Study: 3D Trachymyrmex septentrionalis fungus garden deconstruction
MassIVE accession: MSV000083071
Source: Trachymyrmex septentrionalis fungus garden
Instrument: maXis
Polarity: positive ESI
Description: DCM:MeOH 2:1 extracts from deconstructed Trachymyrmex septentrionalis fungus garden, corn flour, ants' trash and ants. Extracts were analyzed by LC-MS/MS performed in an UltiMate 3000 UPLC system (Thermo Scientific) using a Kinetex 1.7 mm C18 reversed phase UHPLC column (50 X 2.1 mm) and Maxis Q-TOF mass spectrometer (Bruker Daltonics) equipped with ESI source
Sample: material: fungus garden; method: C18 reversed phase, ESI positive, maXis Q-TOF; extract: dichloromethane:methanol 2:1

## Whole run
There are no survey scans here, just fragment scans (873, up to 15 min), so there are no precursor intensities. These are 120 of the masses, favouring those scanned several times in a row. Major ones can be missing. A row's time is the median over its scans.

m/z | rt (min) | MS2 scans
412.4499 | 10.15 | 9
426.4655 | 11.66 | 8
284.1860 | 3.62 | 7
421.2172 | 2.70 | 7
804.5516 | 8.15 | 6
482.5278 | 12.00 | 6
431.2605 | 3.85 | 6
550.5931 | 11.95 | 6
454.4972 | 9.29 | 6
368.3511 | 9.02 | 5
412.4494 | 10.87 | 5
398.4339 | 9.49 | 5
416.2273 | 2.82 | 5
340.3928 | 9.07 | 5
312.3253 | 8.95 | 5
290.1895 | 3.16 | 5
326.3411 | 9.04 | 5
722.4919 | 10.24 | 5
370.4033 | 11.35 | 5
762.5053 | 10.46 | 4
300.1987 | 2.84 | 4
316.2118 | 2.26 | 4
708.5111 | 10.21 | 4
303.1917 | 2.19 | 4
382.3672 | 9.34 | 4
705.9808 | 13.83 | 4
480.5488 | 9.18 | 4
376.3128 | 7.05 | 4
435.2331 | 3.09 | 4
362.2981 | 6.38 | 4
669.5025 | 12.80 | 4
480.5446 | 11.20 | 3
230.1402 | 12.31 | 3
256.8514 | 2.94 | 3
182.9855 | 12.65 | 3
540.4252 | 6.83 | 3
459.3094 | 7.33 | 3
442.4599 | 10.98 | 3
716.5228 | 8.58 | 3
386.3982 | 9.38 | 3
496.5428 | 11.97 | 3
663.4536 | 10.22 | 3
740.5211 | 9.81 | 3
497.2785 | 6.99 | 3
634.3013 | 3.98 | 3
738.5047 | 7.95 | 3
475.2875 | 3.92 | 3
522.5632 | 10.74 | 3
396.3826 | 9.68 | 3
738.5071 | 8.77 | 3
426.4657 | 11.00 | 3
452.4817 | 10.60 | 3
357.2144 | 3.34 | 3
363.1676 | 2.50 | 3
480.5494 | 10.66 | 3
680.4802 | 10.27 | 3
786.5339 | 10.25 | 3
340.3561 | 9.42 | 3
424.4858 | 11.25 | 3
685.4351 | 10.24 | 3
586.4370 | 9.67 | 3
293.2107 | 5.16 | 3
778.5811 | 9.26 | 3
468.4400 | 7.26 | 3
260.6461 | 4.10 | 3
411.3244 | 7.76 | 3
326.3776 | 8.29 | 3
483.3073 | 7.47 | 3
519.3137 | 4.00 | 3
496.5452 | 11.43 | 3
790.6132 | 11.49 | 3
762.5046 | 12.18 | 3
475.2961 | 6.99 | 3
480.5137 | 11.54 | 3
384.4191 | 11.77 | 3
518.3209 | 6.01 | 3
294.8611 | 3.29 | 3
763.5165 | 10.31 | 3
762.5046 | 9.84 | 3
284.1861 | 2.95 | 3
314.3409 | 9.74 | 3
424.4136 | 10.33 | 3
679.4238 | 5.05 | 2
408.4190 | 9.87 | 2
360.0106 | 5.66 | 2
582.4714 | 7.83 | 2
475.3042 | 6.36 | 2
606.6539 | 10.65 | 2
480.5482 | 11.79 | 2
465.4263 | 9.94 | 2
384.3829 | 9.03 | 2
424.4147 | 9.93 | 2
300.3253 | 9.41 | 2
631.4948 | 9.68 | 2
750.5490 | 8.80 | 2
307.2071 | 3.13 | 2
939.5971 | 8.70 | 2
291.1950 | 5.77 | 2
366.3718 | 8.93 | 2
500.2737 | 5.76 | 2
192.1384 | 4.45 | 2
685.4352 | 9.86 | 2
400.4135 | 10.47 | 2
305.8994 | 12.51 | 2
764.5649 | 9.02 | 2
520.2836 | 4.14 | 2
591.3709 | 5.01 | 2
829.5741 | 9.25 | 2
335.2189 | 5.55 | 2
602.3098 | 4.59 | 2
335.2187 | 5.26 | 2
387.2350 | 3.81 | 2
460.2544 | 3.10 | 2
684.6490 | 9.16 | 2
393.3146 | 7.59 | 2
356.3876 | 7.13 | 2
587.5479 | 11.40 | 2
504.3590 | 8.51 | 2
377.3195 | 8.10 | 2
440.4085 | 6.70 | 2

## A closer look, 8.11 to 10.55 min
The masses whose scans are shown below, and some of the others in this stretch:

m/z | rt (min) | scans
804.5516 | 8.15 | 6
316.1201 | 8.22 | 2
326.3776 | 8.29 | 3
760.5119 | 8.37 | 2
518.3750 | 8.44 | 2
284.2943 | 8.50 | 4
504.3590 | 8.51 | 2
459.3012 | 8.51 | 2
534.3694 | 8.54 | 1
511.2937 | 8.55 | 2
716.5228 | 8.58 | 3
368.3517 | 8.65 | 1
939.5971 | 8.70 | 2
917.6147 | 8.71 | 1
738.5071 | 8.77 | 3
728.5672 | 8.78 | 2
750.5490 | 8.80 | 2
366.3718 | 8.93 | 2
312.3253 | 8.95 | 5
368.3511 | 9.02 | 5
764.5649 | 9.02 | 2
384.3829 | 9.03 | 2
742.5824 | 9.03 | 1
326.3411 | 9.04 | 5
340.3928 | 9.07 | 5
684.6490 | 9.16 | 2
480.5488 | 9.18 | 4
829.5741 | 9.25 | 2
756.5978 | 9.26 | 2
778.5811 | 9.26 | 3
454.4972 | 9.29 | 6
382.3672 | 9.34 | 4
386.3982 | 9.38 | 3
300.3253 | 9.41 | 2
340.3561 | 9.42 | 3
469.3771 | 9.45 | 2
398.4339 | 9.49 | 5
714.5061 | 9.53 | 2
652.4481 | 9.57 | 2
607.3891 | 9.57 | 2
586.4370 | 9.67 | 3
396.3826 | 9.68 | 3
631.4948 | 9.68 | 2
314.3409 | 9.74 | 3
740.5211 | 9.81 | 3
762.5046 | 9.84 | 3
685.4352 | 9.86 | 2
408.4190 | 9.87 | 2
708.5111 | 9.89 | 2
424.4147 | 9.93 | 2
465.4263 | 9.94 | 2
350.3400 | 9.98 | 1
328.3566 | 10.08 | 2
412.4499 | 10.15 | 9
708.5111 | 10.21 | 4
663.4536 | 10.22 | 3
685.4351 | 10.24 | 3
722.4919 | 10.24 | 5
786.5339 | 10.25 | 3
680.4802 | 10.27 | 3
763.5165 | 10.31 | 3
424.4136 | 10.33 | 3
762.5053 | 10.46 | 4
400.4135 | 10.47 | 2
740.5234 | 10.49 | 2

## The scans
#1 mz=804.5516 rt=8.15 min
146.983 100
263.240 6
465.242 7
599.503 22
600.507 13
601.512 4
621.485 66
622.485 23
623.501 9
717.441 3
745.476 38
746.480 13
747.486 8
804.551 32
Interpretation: Tentatively the lipid PC 36:4 (C44H80NO8P, [M+Na]+).
Assigned peaks:
- 804.551 precursor
- 745.476 C41H71NaO8P+ (C3H9N lost)
- 146.983 C2H5NaO4P+

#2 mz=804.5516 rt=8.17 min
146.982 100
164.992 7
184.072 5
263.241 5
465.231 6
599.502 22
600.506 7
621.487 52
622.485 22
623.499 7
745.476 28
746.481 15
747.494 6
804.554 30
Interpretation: Tentatively the lipid PC 36:4 (C44H80NO8P, [M+Na]+).
Assigned peaks:
- 804.554 precursor
- 747.494 C41H73NaO8P+ (C3H7N lost)
- 745.476 C41H71NaO8P+ (C3H9N lost)
- 164.992 C2H7NaO5P+
- 146.982 C2H5NaO4P+

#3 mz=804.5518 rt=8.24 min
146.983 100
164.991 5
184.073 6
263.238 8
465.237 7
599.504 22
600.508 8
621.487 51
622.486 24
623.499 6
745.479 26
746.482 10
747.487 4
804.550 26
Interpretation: Tentatively the lipid PC 36:4 (C44H80NO8P, [M+Na]+).
Assigned peaks:
- 804.550 precursor
- 745.479 C41H71NaO8P+ (C3H9N lost)
- 263.238 C18H31O+
- 146.983 C2H5NaO4P+

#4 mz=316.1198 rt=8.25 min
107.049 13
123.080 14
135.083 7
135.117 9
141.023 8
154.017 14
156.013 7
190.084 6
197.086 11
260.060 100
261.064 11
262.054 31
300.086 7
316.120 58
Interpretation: Precursor loses C4H8 to 260.060. By mass alone: 135.117 C10H15+. Formula: undetermined. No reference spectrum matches.

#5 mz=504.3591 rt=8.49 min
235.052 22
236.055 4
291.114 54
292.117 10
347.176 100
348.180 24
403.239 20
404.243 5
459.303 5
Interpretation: Ion formula probably C30H51NO3P+. A better scan would help confirm this.

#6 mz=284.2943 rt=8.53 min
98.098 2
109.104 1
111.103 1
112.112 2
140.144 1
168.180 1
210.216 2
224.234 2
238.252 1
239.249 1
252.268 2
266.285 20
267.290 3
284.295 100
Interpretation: C18H38NO+; most likely C18H37NO as [M+H]+. No structure assigned. A better scan would help confirm this.
Assigned peaks:
- 284.295 precursor
- 266.285 C18H36N+ (H2O lost)
- 252.268 C17H34N+ (CH4O lost)
- 140.144 C9H18N+
- 112.112 C7H14N+

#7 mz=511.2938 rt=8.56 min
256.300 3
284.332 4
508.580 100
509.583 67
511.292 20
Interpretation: The ion is C29H45NaO4P+. Another ion of the same compound would help confirm this. Some main peaks are unassigned, so the spectrum may be mixed.

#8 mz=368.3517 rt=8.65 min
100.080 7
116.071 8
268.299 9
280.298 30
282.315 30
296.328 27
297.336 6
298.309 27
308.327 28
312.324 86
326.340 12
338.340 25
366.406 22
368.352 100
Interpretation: Ion formula probably C23H46NO2+. A better scan would help confirm this.

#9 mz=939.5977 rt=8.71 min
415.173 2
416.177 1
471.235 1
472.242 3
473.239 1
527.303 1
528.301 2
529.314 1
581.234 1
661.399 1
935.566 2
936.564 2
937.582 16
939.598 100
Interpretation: Ion formula probably C56H84NaO10+. Another ion of the same compound would help confirm this.

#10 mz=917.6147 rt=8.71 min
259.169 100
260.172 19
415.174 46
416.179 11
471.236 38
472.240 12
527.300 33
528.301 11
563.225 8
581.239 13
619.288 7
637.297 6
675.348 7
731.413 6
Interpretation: Likely CC(C)(C)c1cc(CCC(=O)OCC(CO)(COC(=O)CCc2cc(C(C)(C)C)c(O)c(C(C)(C)C)c2)COC(=O)CCc2cc(C(C)(C)C)c(O)c(C(C)(C)C)c2)cc(C(C)(C)C)c1O (C56H84O10, [M+H]+).
Possible structures for C56H84O10 [M+H]+ (probability):
- CC(C)(C)c1cc(CCC(=O)OCC(CO)(COC(=O)CCc2cc(C(C)(C)C)c(O)c(C(C)(C)C)c2)COC(=O)CCc2cc(C(C)(C)C)c(O)c(C(C)(C)C)c2)cc(C(C)(C)C)c1O: 0.73
- something else: 0.27
Assigned peaks:
- 731.413 C44H59O9+
- 619.288 C36H43O9+
- 581.239 C32H37O10+
- 527.300 C31H43O7+
- 471.236 C34H31O2+
- 415.174 C23H27O7+
- 259.169 C17H23O2+

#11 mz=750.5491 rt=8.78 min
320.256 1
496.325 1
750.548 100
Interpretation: Likely the lipid HexCer 35:2;O3 (C41H77NO9, [M+Na]+).
Assigned peaks:
- 750.548 precursor
- 320.256 C18H35NNaO2+

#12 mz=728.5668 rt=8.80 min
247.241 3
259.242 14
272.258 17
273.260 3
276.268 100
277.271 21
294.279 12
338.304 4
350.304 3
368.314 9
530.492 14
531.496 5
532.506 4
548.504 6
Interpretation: Appears at about the same time as scan 11, and together they fit one molecule, C41H77NO9, as [M+Na]+ there and [M+H]+ here. Lipid HexCer 35:2;O3 (C41H77NO9, [M+H]+); chains and positions are not fixed.
Assigned peaks:
- 548.504 C35H66NO3+
- 294.279 C19H36NO+
- 276.268 C19H34N+
- 272.258 C16H34NO2+
- 259.242 C19H31+

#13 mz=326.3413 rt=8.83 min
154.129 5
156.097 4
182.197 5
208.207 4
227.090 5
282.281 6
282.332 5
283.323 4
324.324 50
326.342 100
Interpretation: Ion formula probably C21H44NO+. A better scan would help confirm this.

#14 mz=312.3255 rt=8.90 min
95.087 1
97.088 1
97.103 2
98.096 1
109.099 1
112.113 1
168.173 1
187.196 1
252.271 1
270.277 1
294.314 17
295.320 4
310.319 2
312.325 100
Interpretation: Ion formula probably C20H42NO+. A better scan would help confirm this.

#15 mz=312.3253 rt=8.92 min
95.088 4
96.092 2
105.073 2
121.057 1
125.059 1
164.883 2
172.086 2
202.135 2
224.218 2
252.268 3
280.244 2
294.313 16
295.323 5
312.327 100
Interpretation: The ion is C20H42NO+.

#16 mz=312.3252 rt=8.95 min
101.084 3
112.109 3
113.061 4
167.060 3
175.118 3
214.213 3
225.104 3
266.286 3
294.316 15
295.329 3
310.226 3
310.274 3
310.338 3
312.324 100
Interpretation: Precursor loses H2O to 294.316, C2H6O to 266.286. Ranked ion formulas (unconfirmed): C20H42NO+ 0.77. The first would be C20H41NO as [M+H]+. Assuming C20H42NO+: fragment formulas: 294.316 C20H40N+, 266.286 C18H36N+. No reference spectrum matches.

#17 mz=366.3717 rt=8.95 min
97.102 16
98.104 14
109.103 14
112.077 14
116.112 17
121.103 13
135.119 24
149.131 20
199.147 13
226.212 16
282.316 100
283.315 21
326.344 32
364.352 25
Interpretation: Ion formula probably C24H48NO+.

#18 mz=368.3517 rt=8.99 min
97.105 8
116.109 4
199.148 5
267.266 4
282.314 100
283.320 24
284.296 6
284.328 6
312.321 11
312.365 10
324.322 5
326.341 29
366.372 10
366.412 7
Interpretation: The ion is C23H46NO2+. A better scan would help confirm this.

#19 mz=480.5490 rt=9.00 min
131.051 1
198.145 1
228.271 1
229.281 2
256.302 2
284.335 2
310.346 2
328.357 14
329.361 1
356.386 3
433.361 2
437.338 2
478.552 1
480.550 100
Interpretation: Ion formula probably C33H70N+.

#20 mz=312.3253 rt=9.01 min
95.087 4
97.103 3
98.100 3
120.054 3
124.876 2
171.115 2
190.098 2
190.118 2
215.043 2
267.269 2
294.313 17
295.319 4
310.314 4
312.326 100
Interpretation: The ion is C20H42NO+.

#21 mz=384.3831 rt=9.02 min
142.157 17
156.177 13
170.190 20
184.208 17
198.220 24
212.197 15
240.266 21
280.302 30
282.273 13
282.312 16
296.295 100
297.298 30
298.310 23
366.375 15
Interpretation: The ion is C24H50NO2+. A better scan would help confirm this.
Assigned peaks:
- 366.375 C24H48NO+ (H2O lost)
- 298.310 C19H40NO+ (C5H10O lost)
- 296.295 C19H38NO+ (C5H12O lost)
- 280.302 C19H38N+
- 184.208 C12H26N+
- 170.190 C11H24N+

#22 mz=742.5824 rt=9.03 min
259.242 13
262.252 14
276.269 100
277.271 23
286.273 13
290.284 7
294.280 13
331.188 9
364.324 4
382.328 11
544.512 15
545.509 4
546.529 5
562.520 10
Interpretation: Lipid HexCer 36:2;O3 (C42H79NO9, [M+H]+); chains and positions are not fixed.
Assigned peaks:
- 562.520 C36H68NO3+
- 546.529 C36H68NO2+
- 545.509 C40H65+
- 544.512 C36H66NO2+
- 364.324 C23H42NO2+
- 294.280 C19H36NO+
- 290.284 C20H36N+
- 286.273 C17H36NO2+
- 276.269 C19H34N+
- 259.242 C19H31+

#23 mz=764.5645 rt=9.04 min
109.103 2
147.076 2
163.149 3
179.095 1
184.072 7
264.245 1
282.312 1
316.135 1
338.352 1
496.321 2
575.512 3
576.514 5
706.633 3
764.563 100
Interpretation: Comes out with scan 22, and the two masses fit one molecule, C42H79NO9, as [M+H]+ there and [M+Na]+ here. Going by this scan only: By mass alone: 163.149 C12H19+, 147.076 C5H11N2O3+. Formula: undetermined. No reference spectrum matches.

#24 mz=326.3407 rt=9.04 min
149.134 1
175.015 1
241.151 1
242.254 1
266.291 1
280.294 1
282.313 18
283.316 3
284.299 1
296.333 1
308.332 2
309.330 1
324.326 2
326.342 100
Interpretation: Ion formula probably C21H44NO+.

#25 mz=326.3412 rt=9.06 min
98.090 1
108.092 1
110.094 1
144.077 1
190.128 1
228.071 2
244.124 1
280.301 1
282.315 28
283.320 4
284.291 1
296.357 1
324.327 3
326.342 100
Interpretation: Ion formula probably C21H44NO+. A better scan would help confirm this.
Assigned peaks:
- 326.342 precursor
- 282.315 C19H40N+ (C2H4O lost)

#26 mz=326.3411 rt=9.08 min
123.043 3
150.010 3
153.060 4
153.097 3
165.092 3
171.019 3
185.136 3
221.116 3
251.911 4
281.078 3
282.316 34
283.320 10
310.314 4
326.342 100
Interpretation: Ion formula probably C21H44NO+.
Assigned peaks:
- 326.342 precursor
- 282.316 C19H40N+ (C2H4O lost)

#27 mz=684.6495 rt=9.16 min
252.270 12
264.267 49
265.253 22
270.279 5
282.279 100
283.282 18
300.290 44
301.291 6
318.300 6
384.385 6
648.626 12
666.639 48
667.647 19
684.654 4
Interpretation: Tentatively the lipid Cer 42:0;O4 (C42H85NO5, [M+H]+).
Assigned peaks:
- 684.654 precursor
- 666.639 C42H84NO4+ (H2O lost)
- 384.385 C24H50NO2+
- 318.300 C18H40NO3+
- 300.290 C18H38NO2+
- 282.279 C18H36NO+
- 270.279 C17H36NO+
- 265.253 C18H33O+
- 252.270 C17H34N+

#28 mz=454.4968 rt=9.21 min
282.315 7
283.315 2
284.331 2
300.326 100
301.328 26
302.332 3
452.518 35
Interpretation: Ion formula probably C30H64NO+.
Assigned peaks:
- 300.326 C19H42NO+
- 282.315 C19H40N+

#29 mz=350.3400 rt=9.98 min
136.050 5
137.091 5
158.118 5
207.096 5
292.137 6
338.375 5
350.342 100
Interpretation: Ion formula probably C21H45NNaO+. Another ion of the same compound would help confirm this.

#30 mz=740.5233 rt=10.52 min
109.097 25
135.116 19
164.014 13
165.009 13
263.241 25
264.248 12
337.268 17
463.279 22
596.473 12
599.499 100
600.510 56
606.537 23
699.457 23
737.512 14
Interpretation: Tentatively the lipid PE 36:4 (C41H74NO8P, [M+H]+).
Assigned peaks:
- 600.510 C35H71NO4P+
- 135.116 C10H15+

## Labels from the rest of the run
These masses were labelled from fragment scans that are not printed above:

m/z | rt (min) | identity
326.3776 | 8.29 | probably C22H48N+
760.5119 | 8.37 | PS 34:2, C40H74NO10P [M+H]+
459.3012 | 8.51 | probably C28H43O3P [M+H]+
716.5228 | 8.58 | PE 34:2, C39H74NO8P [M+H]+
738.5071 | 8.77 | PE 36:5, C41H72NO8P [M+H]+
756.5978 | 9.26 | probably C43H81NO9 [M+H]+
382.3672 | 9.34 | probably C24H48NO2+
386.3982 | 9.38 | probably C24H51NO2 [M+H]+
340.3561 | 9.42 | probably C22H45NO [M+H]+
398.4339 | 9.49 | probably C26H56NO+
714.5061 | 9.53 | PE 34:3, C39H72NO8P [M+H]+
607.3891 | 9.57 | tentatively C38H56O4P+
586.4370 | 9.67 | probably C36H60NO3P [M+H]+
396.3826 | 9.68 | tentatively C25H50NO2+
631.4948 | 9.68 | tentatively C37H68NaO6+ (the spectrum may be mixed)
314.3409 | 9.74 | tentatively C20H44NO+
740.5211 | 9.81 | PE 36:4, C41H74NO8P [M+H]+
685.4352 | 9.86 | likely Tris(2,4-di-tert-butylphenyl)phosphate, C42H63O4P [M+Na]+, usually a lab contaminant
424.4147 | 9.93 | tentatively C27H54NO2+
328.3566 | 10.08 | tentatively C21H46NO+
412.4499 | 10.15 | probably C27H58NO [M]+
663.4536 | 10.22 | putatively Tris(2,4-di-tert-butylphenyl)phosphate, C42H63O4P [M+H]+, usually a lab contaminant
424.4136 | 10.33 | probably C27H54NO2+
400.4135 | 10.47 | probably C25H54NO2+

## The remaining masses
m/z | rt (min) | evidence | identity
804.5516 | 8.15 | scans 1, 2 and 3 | tentatively PC 36:4, C44H80NO8P [M+Na]+
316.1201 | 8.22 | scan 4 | unlabelled
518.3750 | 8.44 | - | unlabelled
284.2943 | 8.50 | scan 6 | probably C18H37NO [M+H]+
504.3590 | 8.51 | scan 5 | tentatively C30H51NO3P+
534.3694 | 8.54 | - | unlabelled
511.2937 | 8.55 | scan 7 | probably C29H45NaO4P+ (the spectrum may be mixed)
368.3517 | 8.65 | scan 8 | tentatively C23H46NO2+
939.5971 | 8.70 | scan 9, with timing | probably [M+Na]+ of the molecule that gives 917.6147 (C56H84O10), usually a lab contaminant
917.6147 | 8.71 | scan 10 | likely CC(C)(C)c1cc(CCC(=O)OCC(CO)(COC(=O)CCc2cc(C(C)(C)C)c(O)c(C(C)(C)C)c2)COC(=O)CCc2cc(C(C)(C)C)c(O)c(C(C)(C)C)c2)cc(C(C)(C)C)c1O, C56H84O10 [M+H]+, usually a lab contaminant
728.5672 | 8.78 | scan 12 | HexCer 35:2;O3, C41H77NO9 [M+H]+
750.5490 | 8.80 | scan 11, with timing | probably [M+Na]+ of the molecule that gives 728.5672 (HexCer 35:2;O3)
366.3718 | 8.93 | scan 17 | tentatively C24H48NO+
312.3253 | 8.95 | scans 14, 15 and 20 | tentatively C20H42NO+
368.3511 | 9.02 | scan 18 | probably C23H46NO2+
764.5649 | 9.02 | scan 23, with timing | probably [M+Na]+ of the molecule that gives 742.5824 (HexCer 36:2;O3)
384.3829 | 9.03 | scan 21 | probably C24H50NO2+
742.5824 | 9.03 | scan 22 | HexCer 36:2;O3, C42H79NO9 [M+H]+
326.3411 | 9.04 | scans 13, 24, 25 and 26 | tentatively C21H44NO+
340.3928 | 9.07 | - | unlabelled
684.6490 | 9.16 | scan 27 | tentatively Cer 42:0;O4, C42H85NO5 [M+H]+
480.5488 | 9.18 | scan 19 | tentatively C33H70N+
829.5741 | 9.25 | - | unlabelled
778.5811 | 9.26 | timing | probably [M+Na]+ of the molecule that gives 756.5978 (C43H81NO9)
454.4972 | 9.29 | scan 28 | tentatively C30H64NO+
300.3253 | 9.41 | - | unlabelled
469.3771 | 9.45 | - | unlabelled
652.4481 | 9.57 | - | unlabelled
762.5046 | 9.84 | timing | probably [M+Na]+ of the molecule that gives 740.5211 (PE 36:4)
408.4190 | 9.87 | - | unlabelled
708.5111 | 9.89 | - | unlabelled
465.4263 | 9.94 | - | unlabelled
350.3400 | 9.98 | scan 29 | tentatively C21H45NNaO+
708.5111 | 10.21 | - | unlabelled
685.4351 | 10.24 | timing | probably [M+Na]+ of the molecule that gives 663.4536 (putatively Tris(2,4-di-tert-butylphenyl)phosphate), usually a lab contaminant
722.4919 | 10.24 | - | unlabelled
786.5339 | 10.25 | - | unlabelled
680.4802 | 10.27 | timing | probably [M+NH4]+ of the molecule that gives 663.4536 (putatively Tris(2,4-di-tert-butylphenyl)phosphate), usually a lab contaminant
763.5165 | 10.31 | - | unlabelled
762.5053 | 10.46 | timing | probably [M+Na]+ of the molecule that gives 740.5234 (tentatively PE 36:4)
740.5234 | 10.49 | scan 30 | tentatively PE 36:4, C41H74NO8P [M+H]+

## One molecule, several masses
- At 8.71 min, 2 masses probably come from one molecule, likely CC(C)(C)c1cc(CCC(=O)OCC(CO)(COC(=O)CCc2cc(C(C)(C)C)c(O)c(C(C)(C)C)c2)COC(=O)CCc2cc(C(C)(C)C)c(O)c(C(C)(C)C)c2)cc(C(C)(C)C)c1O (C56H84O10), usually a lab contaminant: 917.6147 [M+H]+ and 939.5971 [M+Na]+.
- At 8.78 min, 2 masses probably come from one molecule, HexCer 35:2;O3 (C41H77NO9): 728.5672 [M+H]+ and 750.5490 [M+Na]+.
- At 9.03 min, 2 masses probably come from one molecule, HexCer 36:2;O3 (C42H79NO9): 742.5824 [M+H]+ and 764.5649 [M+Na]+.
- At 9.26 min, 2 masses probably come from one molecule, C43H81NO9: 756.5978 [M+H]+ and 778.5811 [M+Na]+.
- At 9.81 min, 2 masses probably come from one molecule, PE 36:4 (C41H74NO8P): 740.5211 [M+H]+ and 762.5046 [M+Na]+.
- At 10.22 min, 3 masses probably come from one molecule, putatively Tris(2,4-di-tert-butylphenyl)phosphate (C42H63O4P), usually a lab contaminant: 663.4536 [M+H]+, 685.4351 [M+Na]+ and 680.4802 [M+NH4]+.
- At 10.49 min, 2 masses probably come from one molecule, tentatively PE 36:4 (C41H74NO8P): 740.5234 [M+H]+ and 762.5053 [M+Na]+.